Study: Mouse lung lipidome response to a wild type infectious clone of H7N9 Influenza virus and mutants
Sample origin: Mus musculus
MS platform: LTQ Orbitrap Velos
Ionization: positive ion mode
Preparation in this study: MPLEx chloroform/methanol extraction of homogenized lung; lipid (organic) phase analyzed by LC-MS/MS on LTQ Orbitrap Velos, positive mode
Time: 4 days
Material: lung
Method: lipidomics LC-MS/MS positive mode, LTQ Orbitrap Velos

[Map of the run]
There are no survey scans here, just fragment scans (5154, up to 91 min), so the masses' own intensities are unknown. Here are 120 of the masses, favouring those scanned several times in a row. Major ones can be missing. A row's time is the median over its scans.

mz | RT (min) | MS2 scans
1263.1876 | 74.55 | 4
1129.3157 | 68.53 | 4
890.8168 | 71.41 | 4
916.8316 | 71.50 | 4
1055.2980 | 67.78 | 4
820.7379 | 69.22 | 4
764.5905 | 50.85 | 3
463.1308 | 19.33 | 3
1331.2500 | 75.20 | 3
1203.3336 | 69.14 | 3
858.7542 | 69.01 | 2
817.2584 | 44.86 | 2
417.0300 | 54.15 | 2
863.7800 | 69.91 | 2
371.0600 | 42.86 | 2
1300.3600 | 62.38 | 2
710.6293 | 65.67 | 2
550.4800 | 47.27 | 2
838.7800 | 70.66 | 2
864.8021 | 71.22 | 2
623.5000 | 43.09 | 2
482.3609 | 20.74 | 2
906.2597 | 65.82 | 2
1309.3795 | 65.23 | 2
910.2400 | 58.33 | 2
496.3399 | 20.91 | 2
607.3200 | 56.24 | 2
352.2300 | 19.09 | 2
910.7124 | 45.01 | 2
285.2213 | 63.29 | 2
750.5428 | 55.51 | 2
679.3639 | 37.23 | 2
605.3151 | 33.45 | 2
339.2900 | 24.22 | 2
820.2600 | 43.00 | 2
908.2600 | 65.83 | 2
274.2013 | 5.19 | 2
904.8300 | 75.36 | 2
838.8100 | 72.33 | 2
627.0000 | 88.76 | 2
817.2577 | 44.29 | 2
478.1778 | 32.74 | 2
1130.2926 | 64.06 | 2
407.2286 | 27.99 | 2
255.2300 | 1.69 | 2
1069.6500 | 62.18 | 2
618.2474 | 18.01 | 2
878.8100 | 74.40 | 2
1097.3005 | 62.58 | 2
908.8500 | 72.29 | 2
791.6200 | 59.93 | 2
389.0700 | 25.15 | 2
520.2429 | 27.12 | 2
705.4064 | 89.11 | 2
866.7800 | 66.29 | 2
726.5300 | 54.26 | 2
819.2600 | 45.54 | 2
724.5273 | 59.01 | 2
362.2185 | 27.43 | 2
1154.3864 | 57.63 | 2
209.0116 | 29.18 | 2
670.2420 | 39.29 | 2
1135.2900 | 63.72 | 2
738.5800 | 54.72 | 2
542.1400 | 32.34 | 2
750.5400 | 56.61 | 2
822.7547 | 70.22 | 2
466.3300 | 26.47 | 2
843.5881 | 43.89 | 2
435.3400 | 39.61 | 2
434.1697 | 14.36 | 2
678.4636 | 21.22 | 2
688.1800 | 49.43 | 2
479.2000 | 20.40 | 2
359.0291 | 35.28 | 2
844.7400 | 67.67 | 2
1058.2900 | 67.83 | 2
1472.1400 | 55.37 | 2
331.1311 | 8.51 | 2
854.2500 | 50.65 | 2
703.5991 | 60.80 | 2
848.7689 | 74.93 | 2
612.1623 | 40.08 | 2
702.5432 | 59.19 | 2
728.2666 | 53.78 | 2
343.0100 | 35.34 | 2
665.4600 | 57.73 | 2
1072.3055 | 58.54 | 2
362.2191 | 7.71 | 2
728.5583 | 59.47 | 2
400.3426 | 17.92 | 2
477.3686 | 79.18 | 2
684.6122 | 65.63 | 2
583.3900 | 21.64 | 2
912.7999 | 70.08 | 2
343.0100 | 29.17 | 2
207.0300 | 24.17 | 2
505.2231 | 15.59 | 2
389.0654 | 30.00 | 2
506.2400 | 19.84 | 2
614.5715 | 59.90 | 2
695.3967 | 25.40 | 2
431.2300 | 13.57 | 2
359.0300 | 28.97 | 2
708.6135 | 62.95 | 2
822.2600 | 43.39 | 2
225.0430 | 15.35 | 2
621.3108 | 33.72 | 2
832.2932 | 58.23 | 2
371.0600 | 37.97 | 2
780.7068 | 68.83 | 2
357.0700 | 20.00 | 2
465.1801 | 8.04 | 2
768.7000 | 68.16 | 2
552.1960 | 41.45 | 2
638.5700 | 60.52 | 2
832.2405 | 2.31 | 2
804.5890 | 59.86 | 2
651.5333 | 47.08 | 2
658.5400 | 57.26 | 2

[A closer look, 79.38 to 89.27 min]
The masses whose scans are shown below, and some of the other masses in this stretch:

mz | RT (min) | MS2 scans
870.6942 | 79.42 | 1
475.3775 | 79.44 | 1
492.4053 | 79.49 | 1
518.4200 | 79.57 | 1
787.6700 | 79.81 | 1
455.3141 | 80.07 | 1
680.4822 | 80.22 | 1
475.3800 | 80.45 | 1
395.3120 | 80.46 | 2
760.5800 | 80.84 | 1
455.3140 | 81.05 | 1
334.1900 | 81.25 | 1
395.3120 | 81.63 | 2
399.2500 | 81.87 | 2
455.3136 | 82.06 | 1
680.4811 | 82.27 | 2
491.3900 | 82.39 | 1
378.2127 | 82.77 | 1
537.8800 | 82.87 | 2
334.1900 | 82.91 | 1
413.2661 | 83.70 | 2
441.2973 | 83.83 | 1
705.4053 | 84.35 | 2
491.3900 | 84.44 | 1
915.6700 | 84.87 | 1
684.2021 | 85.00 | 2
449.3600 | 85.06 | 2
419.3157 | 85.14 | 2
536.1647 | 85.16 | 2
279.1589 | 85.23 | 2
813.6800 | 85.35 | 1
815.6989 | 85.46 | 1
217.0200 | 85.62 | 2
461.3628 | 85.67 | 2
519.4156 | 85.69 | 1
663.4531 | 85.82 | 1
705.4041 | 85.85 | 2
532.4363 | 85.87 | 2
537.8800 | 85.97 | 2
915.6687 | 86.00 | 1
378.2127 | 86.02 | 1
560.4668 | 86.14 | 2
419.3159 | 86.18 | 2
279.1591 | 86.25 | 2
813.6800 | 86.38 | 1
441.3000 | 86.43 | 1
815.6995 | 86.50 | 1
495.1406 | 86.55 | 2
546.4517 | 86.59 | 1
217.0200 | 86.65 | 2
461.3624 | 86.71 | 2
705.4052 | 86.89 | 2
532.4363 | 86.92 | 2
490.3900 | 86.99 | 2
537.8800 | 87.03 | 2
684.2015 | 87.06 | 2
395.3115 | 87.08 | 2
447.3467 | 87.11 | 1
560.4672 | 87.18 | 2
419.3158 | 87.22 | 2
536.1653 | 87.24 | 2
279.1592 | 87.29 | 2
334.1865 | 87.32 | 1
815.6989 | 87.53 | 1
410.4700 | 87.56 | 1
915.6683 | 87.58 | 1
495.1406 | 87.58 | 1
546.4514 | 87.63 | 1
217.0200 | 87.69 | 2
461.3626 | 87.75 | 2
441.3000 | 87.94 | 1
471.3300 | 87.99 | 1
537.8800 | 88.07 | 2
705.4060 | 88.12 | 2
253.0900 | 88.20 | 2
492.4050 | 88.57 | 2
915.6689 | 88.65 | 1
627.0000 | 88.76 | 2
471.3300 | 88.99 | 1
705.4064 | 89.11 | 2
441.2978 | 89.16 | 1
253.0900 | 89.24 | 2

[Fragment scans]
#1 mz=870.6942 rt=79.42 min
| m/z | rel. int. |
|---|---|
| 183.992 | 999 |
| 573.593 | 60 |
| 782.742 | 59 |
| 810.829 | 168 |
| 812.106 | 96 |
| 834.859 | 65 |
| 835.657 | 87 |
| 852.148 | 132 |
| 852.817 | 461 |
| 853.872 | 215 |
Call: Tentatively the lipid PC 42:2 (C50H97NO8P, [M]+). (p = 0.59).
Assigned peaks:
183.992 = C7H5O4P+•
835.657 = C50H92O7P+ (loss of H2O + NH3)

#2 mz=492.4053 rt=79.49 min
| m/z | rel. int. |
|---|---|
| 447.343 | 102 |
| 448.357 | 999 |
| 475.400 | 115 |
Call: Ranked ion formulas (unconfirmed): C30H54NO4+, score 0.56. The first would be C30H53NO4 as [M+H]+. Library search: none.

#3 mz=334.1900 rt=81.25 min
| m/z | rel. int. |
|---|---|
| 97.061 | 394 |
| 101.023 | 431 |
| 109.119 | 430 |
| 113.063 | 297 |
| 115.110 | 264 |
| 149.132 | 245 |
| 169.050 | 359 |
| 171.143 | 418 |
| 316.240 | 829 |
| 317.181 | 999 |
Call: Low-mass fragments fit 149.132 C11H17+, 101.023 C4H5O3+. No formula scored well. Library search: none.

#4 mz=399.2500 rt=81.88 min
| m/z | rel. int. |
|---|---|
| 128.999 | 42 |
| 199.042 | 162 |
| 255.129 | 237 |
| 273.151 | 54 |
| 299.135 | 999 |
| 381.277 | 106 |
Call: The ion is C18H40O7P+. A better scan would help confirm this. Much of the strong signal is not assigned to this ion.

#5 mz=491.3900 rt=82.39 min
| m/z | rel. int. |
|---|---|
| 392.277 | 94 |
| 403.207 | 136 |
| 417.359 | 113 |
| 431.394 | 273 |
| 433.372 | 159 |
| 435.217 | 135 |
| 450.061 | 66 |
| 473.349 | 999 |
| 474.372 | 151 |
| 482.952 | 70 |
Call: Ion formula probably C30H52NO4+. The selected precursor is its M+1 isotope peak.

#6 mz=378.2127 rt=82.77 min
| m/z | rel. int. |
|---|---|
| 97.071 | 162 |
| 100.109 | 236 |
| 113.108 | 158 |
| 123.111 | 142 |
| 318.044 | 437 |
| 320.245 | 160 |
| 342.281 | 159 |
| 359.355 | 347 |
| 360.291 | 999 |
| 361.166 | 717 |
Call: Low-mass fragments fit 113.108 C6H13N2+. No formula scored well. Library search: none.

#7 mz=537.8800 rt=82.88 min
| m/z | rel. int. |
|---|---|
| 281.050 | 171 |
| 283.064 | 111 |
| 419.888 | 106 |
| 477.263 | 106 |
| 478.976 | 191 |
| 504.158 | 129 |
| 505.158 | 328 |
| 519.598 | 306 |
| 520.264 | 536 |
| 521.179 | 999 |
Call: Reads as inorganic or metal-containing ion. A better scan would help confirm this. (p = 0.78)

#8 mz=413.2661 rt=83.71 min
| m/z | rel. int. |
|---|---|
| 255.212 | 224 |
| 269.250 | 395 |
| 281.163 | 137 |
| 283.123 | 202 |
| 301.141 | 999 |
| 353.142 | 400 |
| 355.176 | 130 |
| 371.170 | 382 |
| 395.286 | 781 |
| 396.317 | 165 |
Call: Ion formula probably C24H38NaO4+.

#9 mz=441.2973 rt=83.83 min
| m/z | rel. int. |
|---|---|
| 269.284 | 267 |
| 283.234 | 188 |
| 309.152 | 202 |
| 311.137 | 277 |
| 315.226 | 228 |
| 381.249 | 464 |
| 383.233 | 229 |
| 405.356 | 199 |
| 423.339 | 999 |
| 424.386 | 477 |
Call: Ion formula probably C26H42NaO4+. This ion alone may not settle the call. Much of the strong signal is not assigned to this ion.

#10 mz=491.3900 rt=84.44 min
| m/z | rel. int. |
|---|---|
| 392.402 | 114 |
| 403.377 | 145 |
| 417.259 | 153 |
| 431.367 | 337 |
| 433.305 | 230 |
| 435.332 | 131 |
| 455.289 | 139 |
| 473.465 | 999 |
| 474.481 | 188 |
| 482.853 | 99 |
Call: Ion formula probably C30H52NO4+. The selected precursor is its M+1 isotope peak.

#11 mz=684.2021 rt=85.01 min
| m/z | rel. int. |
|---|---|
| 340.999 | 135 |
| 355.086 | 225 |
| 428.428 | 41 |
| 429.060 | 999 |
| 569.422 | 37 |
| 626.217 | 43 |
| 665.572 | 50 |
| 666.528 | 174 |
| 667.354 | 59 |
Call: Reads as siloxane background ion. A better scan would help confirm this. (p = 0.93)

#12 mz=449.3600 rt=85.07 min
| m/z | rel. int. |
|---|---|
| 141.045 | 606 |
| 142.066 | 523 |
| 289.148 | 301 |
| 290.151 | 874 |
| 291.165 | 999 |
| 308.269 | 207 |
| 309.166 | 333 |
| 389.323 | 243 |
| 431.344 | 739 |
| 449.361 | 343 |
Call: Low-mass fragments fit 142.066 C10H8N+, 141.045 C9H5N2+. No formula scored well. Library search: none.

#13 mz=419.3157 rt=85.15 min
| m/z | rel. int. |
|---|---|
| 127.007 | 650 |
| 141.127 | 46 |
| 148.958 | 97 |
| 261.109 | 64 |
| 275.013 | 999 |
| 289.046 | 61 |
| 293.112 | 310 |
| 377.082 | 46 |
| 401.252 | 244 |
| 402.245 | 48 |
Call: Ion formula probably C26H43O4+. A better scan would help confirm this. Much of the strong signal is not assigned to this ion.

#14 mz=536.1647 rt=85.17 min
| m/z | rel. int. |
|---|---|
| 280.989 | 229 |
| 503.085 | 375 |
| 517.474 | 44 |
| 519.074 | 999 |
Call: Reads as siloxane background ion. A better scan would help confirm this. (p = 0.93)

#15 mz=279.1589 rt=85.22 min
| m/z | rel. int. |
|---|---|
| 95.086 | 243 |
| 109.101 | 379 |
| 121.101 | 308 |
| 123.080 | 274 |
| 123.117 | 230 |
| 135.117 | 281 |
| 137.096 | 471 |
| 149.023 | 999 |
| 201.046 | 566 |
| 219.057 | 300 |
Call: Ion C16H23O4+, likely [M+H]+ of C16H22O4; structure open. (p = 0.73).
Possible structures for C16H22O4 [M+H]+ (probability):
Dibutyl phthalate, CCCCOC(=O)c1ccccc1C(=O)OCCCC: 0.09
Octyl hydrogen phthalate, CCCCCCCCOC(=O)c1ccccc1C(=O)O: 0.03
other: 0.88
Assigned peaks:
95.086 = C7H11+
109.101 = C8H13+
121.101 = C9H13+
123.080 = C8H11O+
123.117 = C9H15+
135.117 = C10H15+
137.096 = C9H13O+
149.023 = C8H5O3+

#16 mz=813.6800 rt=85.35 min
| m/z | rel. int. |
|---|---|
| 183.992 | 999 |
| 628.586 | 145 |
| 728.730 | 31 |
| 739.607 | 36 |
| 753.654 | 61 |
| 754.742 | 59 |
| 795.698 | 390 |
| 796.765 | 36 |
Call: Ion formula probably C47H94N2O6P+. A better scan would help confirm this. (p = 0.66).
Assigned peaks:
183.992 = C7H5O4P+•
753.654 = C46H90O5P+ (loss of CH4N2O)

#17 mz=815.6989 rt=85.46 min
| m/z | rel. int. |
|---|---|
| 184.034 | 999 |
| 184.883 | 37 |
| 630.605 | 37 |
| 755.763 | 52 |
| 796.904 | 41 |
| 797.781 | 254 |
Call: Ion formula probably C47H96N2O6P+. A better scan would help confirm this. Much of the strong signal is not assigned to this ion.

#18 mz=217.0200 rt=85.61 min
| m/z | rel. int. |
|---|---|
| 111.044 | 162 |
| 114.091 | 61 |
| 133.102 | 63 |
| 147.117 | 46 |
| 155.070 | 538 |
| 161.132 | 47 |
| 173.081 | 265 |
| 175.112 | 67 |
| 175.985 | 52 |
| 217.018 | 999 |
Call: No formula scored well. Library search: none.

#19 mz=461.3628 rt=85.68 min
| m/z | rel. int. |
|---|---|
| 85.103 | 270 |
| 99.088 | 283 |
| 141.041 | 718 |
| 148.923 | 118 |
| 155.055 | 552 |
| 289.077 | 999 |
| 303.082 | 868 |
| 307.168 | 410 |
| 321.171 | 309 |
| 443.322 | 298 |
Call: The ion is C29H49O4+. A better scan would help confirm this. Much of the strong signal is not assigned to this ion.

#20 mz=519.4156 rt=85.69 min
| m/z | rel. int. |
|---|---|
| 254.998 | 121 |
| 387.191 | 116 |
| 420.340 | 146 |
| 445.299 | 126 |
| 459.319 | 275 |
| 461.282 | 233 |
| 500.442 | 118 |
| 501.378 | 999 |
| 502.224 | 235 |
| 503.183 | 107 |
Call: Ion formula probably C31H55N2O4+. A better scan would help confirm this.

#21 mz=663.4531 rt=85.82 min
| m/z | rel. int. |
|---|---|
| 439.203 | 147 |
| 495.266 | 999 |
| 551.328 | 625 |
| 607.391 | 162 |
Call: [M+H]+ of C42H63O4P, probably Tris(2,4-di-tert-butylphenyl)phosphate, CC(C)(C)c1ccc(OP(=O)(Oc2ccc(C(C)(C)C)cc2C(C)(C)C)Oc2ccc(C(C)(C)C)cc2C(C)(C)C)c(C(C)(C)C)c1. (p = 0.80). Likely class: Organic phosphoric acids and derivatives.
Possible structures for C42H63O4P [M+H]+ (probability):
Tris(2,4-di-tert-butylphenyl)phosphate, CC(C)(C)c1ccc(OP(=O)(Oc2ccc(C(C)(C)C)cc2C(C)(C)C)Oc2ccc(C(C)(C)C)cc2C(C)(C)C)c(C(C)(C)C)c1: 0.80
tris(3,5-ditert-butylphenyl) phosphate, CC(C)(C)c1cc(OP(=O)(Oc2cc(C(C)(C)C)cc(C(C)(C)C)c2)Oc2cc(C(C)(C)C)cc(C(C)(C)C)c2)cc(C(C)(C)C)c1: 0.04
other: 0.16
Assigned peaks:
439.203 = C26H32O4P+
495.266 = C30H40O4P+
551.328 = C34H48O4P+
607.391 = C38H56O4P+ (loss of C4H8)

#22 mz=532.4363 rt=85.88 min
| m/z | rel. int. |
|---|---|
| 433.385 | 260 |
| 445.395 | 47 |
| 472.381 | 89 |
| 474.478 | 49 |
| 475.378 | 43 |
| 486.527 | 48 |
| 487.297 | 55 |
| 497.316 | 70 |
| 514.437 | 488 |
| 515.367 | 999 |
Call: Ion formula probably C33H58NO4+. A better scan would help confirm this. Much of the strong signal is not assigned to this ion.

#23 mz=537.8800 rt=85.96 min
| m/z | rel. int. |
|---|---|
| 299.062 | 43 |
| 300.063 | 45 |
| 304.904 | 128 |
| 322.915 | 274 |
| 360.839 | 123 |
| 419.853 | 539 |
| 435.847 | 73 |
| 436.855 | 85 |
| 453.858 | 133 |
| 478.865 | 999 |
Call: Reads as inorganic or metal-containing ion. (p = 0.80)

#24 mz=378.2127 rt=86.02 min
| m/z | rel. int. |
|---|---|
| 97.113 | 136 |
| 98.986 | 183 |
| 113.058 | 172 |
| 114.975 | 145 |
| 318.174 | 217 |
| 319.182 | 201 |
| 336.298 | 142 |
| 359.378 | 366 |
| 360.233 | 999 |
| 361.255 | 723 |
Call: No formula scored well. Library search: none.

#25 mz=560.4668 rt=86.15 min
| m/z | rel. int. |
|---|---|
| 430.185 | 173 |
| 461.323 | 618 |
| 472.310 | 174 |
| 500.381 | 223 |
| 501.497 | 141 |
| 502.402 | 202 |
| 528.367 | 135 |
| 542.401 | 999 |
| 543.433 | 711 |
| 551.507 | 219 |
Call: Ion formula probably C35H62NO4+. A better scan would help confirm this. Much of the strong signal is not assigned to this ion.

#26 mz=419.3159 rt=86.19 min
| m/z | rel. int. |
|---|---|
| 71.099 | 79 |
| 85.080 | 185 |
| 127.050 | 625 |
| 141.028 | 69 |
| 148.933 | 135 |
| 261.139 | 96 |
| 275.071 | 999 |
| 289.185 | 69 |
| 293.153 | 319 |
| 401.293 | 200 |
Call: Ion formula probably C26H43O4+. A better scan would help confirm this. Much of the strong signal is not assigned to this ion.

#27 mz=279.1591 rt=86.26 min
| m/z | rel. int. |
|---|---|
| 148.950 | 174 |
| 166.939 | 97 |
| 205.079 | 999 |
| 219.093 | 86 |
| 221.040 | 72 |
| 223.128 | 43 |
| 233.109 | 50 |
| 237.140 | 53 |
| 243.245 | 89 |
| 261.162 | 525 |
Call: The ion is C16H23O4+. A better scan would help confirm this. Much of the strong signal is not assigned to this ion.

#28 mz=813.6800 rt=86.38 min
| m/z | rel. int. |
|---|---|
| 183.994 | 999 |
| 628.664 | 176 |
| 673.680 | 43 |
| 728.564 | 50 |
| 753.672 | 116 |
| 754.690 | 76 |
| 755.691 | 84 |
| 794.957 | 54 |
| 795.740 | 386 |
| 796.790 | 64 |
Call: Ion formula probably C47H94N2O6P+.

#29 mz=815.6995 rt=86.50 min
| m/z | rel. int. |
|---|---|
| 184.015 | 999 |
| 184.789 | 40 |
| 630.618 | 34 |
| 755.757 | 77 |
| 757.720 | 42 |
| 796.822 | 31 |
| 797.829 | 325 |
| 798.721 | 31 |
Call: Ion formula probably C47H96N2O6P+.

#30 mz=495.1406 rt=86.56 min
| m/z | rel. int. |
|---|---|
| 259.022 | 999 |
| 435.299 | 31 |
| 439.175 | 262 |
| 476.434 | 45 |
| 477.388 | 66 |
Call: Ranked ion formulas (unconfirmed): C25H28KO8+, score 0.26. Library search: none.

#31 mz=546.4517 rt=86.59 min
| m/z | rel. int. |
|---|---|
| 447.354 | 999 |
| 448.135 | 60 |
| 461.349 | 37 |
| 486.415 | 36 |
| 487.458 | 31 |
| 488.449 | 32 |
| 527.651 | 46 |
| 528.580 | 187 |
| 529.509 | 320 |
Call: Ion formula probably C34H60NO4+.

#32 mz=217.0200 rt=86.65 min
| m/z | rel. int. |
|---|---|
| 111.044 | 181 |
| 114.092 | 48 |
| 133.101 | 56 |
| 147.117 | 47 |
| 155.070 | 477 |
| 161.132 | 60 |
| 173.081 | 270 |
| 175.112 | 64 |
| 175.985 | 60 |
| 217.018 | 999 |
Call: No formula scored well. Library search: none.

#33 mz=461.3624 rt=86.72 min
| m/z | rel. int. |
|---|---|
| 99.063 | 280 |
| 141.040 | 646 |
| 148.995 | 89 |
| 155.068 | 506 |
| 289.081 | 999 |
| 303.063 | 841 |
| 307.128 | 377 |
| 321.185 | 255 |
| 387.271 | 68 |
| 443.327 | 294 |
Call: Ion formula probably C29H49O4+. A better scan would help confirm this. Much of the strong signal is not assigned to this ion.

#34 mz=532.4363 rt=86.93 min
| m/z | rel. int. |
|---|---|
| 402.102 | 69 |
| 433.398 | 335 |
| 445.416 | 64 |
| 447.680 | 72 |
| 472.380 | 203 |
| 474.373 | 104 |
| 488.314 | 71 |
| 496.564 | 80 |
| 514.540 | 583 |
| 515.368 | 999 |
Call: Ion formula probably C33H58NO4+. A better scan would help confirm this. Much of the strong signal is not assigned to this ion.

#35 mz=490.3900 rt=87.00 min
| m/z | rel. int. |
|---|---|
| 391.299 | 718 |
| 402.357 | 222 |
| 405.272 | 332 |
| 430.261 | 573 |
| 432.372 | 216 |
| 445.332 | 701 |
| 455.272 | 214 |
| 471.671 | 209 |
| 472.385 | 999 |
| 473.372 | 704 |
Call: Ion formula probably C30H52NO4+.

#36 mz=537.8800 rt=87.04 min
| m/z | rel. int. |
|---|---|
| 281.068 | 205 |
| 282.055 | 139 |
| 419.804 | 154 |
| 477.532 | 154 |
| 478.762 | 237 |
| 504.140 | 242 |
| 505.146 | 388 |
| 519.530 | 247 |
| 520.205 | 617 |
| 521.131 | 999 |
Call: Reads as inorganic or metal-containing ion. A better scan would help confirm this. (p = 0.78)

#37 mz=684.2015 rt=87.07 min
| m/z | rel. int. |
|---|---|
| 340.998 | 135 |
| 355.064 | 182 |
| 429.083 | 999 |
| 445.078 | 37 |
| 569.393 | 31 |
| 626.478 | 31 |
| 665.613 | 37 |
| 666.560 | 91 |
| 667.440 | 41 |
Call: Reads as siloxane background ion. A better scan would help confirm this. (p = 0.93)

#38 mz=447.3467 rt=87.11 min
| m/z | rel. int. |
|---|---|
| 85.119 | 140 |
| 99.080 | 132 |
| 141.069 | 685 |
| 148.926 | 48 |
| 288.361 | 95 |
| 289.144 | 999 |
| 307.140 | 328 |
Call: Ion formula probably C28H47O4+. Much of the strong signal is not assigned to this ion.

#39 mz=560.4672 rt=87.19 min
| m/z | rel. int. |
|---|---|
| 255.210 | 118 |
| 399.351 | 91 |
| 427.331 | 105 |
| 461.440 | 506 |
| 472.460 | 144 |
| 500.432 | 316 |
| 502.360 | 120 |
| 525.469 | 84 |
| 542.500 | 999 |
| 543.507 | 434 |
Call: Ion formula probably C35H62NO4+. A better scan would help confirm this.

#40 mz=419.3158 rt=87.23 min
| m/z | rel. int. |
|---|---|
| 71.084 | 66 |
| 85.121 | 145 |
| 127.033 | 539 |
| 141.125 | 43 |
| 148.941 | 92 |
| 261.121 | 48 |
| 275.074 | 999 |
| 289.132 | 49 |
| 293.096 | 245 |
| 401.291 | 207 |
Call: Ion formula probably C26H43O4+. A better scan would help confirm this. Much of the strong signal is not assigned to this ion.

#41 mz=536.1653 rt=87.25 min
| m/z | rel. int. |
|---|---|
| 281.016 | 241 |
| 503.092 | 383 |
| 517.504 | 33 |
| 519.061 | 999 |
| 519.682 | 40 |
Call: Reads as siloxane background ion. A better scan would help confirm this. (p = 0.93)

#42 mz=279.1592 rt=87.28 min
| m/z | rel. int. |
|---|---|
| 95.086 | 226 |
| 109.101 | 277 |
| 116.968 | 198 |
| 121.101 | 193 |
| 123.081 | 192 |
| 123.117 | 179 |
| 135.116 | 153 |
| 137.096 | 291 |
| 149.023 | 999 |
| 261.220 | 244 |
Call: Ion C16H23O4+, likely [M+H]+ of C16H22O4; structure open. (p = 0.94). Likely class: Benzene and substituted derivatives.
Possible structures for C16H22O4 [M+H]+ (probability):
Dibutyl phthalate, CCCCOC(=O)c1ccccc1C(=O)OCCCC: 0.25
Diisobutyl phthalate, CC(C)COC(=O)c1ccccc1C(=O)OCC(C)C: 0.09
MEHP, CCCCC(CC)COC(=O)c1ccccc1C(=O)O: 0.06
Octyl hydrogen phthalate, CCCCCCCCOC(=O)c1ccccc1C(=O)O: 0.05
other: 0.55
Assigned peaks:
95.086 = C7H11+
109.101 = C8H13+
121.101 = C9H13+
123.081 = C8H11O+
123.117 = C9H15+
135.116 = C10H15+
137.096 = C9H13O+
149.023 = C8H5O3+

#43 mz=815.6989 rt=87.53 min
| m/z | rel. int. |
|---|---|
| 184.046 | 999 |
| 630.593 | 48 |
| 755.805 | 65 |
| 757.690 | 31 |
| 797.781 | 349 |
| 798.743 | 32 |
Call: Ion formula probably C47H96N2O6P+. A better scan would help confirm this. Much of the strong signal is not assigned to this ion.

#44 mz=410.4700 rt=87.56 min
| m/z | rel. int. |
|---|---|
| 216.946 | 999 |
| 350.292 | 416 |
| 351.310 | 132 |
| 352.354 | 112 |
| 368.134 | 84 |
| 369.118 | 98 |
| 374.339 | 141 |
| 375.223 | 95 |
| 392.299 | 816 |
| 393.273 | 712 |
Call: Ion formula probably C28H60N+. A better scan would help confirm this.

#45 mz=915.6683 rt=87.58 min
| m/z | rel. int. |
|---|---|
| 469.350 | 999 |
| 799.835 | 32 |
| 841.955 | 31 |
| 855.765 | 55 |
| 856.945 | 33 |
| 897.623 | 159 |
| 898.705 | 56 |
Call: Ion formula probably C56H92NaO8+. (p = 0.55)

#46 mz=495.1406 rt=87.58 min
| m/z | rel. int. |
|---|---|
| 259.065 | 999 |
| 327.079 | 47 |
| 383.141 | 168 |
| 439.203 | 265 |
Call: Ranked ion formulas (unconfirmed): C20H28N2NaO9S+, score 0.12. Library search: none.

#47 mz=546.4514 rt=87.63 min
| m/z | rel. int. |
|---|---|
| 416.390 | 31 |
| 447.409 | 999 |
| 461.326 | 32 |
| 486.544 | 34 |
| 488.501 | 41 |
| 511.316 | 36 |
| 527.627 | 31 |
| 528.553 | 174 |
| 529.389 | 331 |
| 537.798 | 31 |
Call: Ion formula probably C34H60NO4+. A better scan would help confirm this. (p = 0.77).
Assigned peaks:
447.409 = C29H53NO2+•

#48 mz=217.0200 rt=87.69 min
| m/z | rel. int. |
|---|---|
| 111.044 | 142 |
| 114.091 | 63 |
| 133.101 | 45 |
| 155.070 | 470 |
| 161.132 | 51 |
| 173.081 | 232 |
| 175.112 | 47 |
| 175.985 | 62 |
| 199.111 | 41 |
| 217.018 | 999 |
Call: No formula scored well. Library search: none.

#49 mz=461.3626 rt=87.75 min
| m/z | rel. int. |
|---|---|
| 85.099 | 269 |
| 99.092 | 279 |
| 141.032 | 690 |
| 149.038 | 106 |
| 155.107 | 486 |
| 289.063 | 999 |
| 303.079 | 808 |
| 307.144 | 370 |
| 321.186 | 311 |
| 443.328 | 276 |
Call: Ion formula probably C29H49O4+. A better scan would help confirm this. Much of the strong signal is not assigned to this ion.

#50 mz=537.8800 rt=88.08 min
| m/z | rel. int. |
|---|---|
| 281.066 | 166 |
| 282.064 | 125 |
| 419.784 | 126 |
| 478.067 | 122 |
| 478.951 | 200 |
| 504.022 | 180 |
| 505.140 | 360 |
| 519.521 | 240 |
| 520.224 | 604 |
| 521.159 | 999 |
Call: Reads as inorganic or metal-containing ion. A better scan would help confirm this. (p = 0.78)

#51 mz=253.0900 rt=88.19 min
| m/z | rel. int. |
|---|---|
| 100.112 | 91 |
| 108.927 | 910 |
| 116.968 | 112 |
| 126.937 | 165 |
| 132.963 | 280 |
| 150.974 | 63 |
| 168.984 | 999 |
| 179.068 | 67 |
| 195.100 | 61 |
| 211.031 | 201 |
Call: No formula scored well. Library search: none.

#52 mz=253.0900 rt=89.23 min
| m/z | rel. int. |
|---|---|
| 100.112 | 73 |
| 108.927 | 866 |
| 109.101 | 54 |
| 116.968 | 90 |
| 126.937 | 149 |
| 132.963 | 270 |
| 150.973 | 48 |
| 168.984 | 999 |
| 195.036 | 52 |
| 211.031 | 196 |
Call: Low-mass fragments fit 109.101 C8H13+. No formula scored well. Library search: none.

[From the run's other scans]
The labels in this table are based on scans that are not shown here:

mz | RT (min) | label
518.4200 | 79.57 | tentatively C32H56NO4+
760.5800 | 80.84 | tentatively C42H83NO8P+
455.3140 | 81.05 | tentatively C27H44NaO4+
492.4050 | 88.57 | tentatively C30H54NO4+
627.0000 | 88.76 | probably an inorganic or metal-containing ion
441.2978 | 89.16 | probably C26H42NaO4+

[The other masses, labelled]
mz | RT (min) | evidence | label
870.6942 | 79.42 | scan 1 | tentatively PC 42:2, C50H97NO8P [M]+
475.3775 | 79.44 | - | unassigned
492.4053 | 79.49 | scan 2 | unassigned
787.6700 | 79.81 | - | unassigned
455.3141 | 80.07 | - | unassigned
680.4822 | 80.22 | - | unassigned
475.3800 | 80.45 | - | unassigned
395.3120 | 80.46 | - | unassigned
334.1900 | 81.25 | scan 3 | unassigned
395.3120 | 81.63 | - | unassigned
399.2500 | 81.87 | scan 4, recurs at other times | probably C18H40O7P+ (the spectrum may be mixed) (perhaps background, or a peak's tail)
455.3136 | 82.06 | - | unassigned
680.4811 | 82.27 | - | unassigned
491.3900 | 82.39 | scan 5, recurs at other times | perhaps an isotope peak of C30H52NO4+ (perhaps background, or a peak's tail)
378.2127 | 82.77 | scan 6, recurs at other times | unassigned (perhaps background, or a peak's tail)
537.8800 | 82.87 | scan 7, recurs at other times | probably an inorganic or metal-containing ion (perhaps background, or a peak's tail)
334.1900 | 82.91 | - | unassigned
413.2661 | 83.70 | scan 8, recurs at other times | tentatively C24H38NaO4+ (perhaps background, or a peak's tail)
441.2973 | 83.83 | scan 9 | tentatively C26H42NaO4+ (the spectrum may be mixed)
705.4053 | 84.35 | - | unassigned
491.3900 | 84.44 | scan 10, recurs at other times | perhaps an isotope peak of C30H52NO4+ (perhaps background, or a peak's tail)
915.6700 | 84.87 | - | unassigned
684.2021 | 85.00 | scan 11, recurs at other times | probably a siloxane background ion (perhaps background, or a peak's tail)
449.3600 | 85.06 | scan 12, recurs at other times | unassigned (perhaps background, or a peak's tail)
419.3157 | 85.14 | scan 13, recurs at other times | tentatively C26H43O4+ (the spectrum may be mixed) (perhaps background, or a peak's tail)
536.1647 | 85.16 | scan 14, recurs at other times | probably a siloxane background ion (perhaps background, or a peak's tail)
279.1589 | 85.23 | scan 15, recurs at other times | probably C16H22O4 [M+H]+ (perhaps background, or a peak's tail)
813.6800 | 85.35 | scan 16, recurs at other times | tentatively C47H94N2O6P+ (perhaps background, or a peak's tail)
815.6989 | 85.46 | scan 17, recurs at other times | tentatively C47H96N2O6P+ (the spectrum may be mixed) (perhaps background, or a peak's tail)
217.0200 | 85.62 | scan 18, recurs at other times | unassigned (perhaps background, or a peak's tail)
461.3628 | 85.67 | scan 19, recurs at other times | probably C29H49O4+ (the spectrum may be mixed) (perhaps background, or a peak's tail)
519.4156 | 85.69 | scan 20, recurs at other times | tentatively C31H55N2O4+ (perhaps background, or a peak's tail)
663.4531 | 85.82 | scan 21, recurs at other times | likely Tris(2,4-di-tert-butylphenyl)phosphate, C42H63O4P [M+H]+, usually a lab contaminant (perhaps background, or a peak's tail)
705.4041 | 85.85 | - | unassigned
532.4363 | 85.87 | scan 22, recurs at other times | tentatively C33H58NO4+ (the spectrum may be mixed) (perhaps background, or a peak's tail)
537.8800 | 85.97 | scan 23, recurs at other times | probably an inorganic or metal-containing ion (perhaps background, or a peak's tail)
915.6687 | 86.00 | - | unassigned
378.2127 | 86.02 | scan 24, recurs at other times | unassigned (perhaps background, or a peak's tail)
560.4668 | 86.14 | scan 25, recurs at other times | tentatively C35H62NO4+ (the spectrum may be mixed) (perhaps background, or a peak's tail)
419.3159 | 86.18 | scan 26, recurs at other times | tentatively C26H43O4+ (the spectrum may be mixed) (perhaps background, or a peak's tail)
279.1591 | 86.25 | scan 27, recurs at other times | probably C16H23O4+ (the spectrum may be mixed) (perhaps background, or a peak's tail)
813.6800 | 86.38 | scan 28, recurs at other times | tentatively C47H94N2O6P+ (perhaps background, or a peak's tail)
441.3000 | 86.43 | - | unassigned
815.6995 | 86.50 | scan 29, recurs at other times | tentatively C47H96N2O6P+ (perhaps background, or a peak's tail)
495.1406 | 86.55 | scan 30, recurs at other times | unassigned (perhaps background, or a peak's tail)
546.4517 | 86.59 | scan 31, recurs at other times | tentatively C34H60NO4+ (perhaps background, or a peak's tail)
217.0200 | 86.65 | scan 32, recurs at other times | unassigned (perhaps background, or a peak's tail)
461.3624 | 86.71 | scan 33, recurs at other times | tentatively C29H49O4+ (the spectrum may be mixed) (perhaps background, or a peak's tail)
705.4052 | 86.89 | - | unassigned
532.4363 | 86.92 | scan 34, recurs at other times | tentatively C33H58NO4+ (the spectrum may be mixed) (perhaps background, or a peak's tail)
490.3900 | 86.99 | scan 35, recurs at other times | tentatively C30H52NO4+ (perhaps background, or a peak's tail)
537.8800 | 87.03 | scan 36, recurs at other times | probably an inorganic or metal-containing ion (perhaps background, or a peak's tail)
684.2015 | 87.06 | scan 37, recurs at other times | probably a siloxane background ion (perhaps background, or a peak's tail)
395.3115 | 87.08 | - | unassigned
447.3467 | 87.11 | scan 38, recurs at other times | tentatively C28H47O4+ (the spectrum may be mixed) (perhaps background, or a peak's tail)
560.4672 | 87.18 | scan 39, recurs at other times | tentatively C35H62NO4+ (perhaps background, or a peak's tail)
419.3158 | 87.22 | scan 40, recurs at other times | tentatively C26H43O4+ (the spectrum may be mixed) (perhaps background, or a peak's tail)
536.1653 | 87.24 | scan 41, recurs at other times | probably a siloxane background ion (perhaps background, or a peak's tail)
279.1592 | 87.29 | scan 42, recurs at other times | probably C16H22O4 [M+H]+ (perhaps background, or a peak's tail)
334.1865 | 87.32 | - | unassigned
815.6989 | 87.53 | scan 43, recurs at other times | tentatively C47H96N2O6P+ (the spectrum may be mixed) (perhaps background, or a peak's tail)
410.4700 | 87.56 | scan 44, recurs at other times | tentatively C28H60N+ (perhaps background, or a peak's tail)
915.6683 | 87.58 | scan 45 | tentatively C56H92NaO8+
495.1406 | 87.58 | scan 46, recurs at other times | unassigned (perhaps background, or a peak's tail)
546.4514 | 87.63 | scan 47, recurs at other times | tentatively C34H60NO4+ (perhaps background, or a peak's tail)
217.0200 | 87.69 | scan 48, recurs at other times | unassigned (perhaps background, or a peak's tail)
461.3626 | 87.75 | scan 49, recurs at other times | tentatively C29H49O4+ (the spectrum may be mixed) (perhaps background, or a peak's tail)
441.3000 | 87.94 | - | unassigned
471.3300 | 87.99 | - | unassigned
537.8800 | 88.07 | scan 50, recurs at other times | probably an inorganic or metal-containing ion (perhaps background, or a peak's tail)
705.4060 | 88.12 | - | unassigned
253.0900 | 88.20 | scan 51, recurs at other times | unassigned (perhaps background, or a peak's tail)
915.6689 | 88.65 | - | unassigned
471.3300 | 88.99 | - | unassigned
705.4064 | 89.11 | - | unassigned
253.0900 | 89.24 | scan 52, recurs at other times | unassigned (perhaps background, or a peak's tail)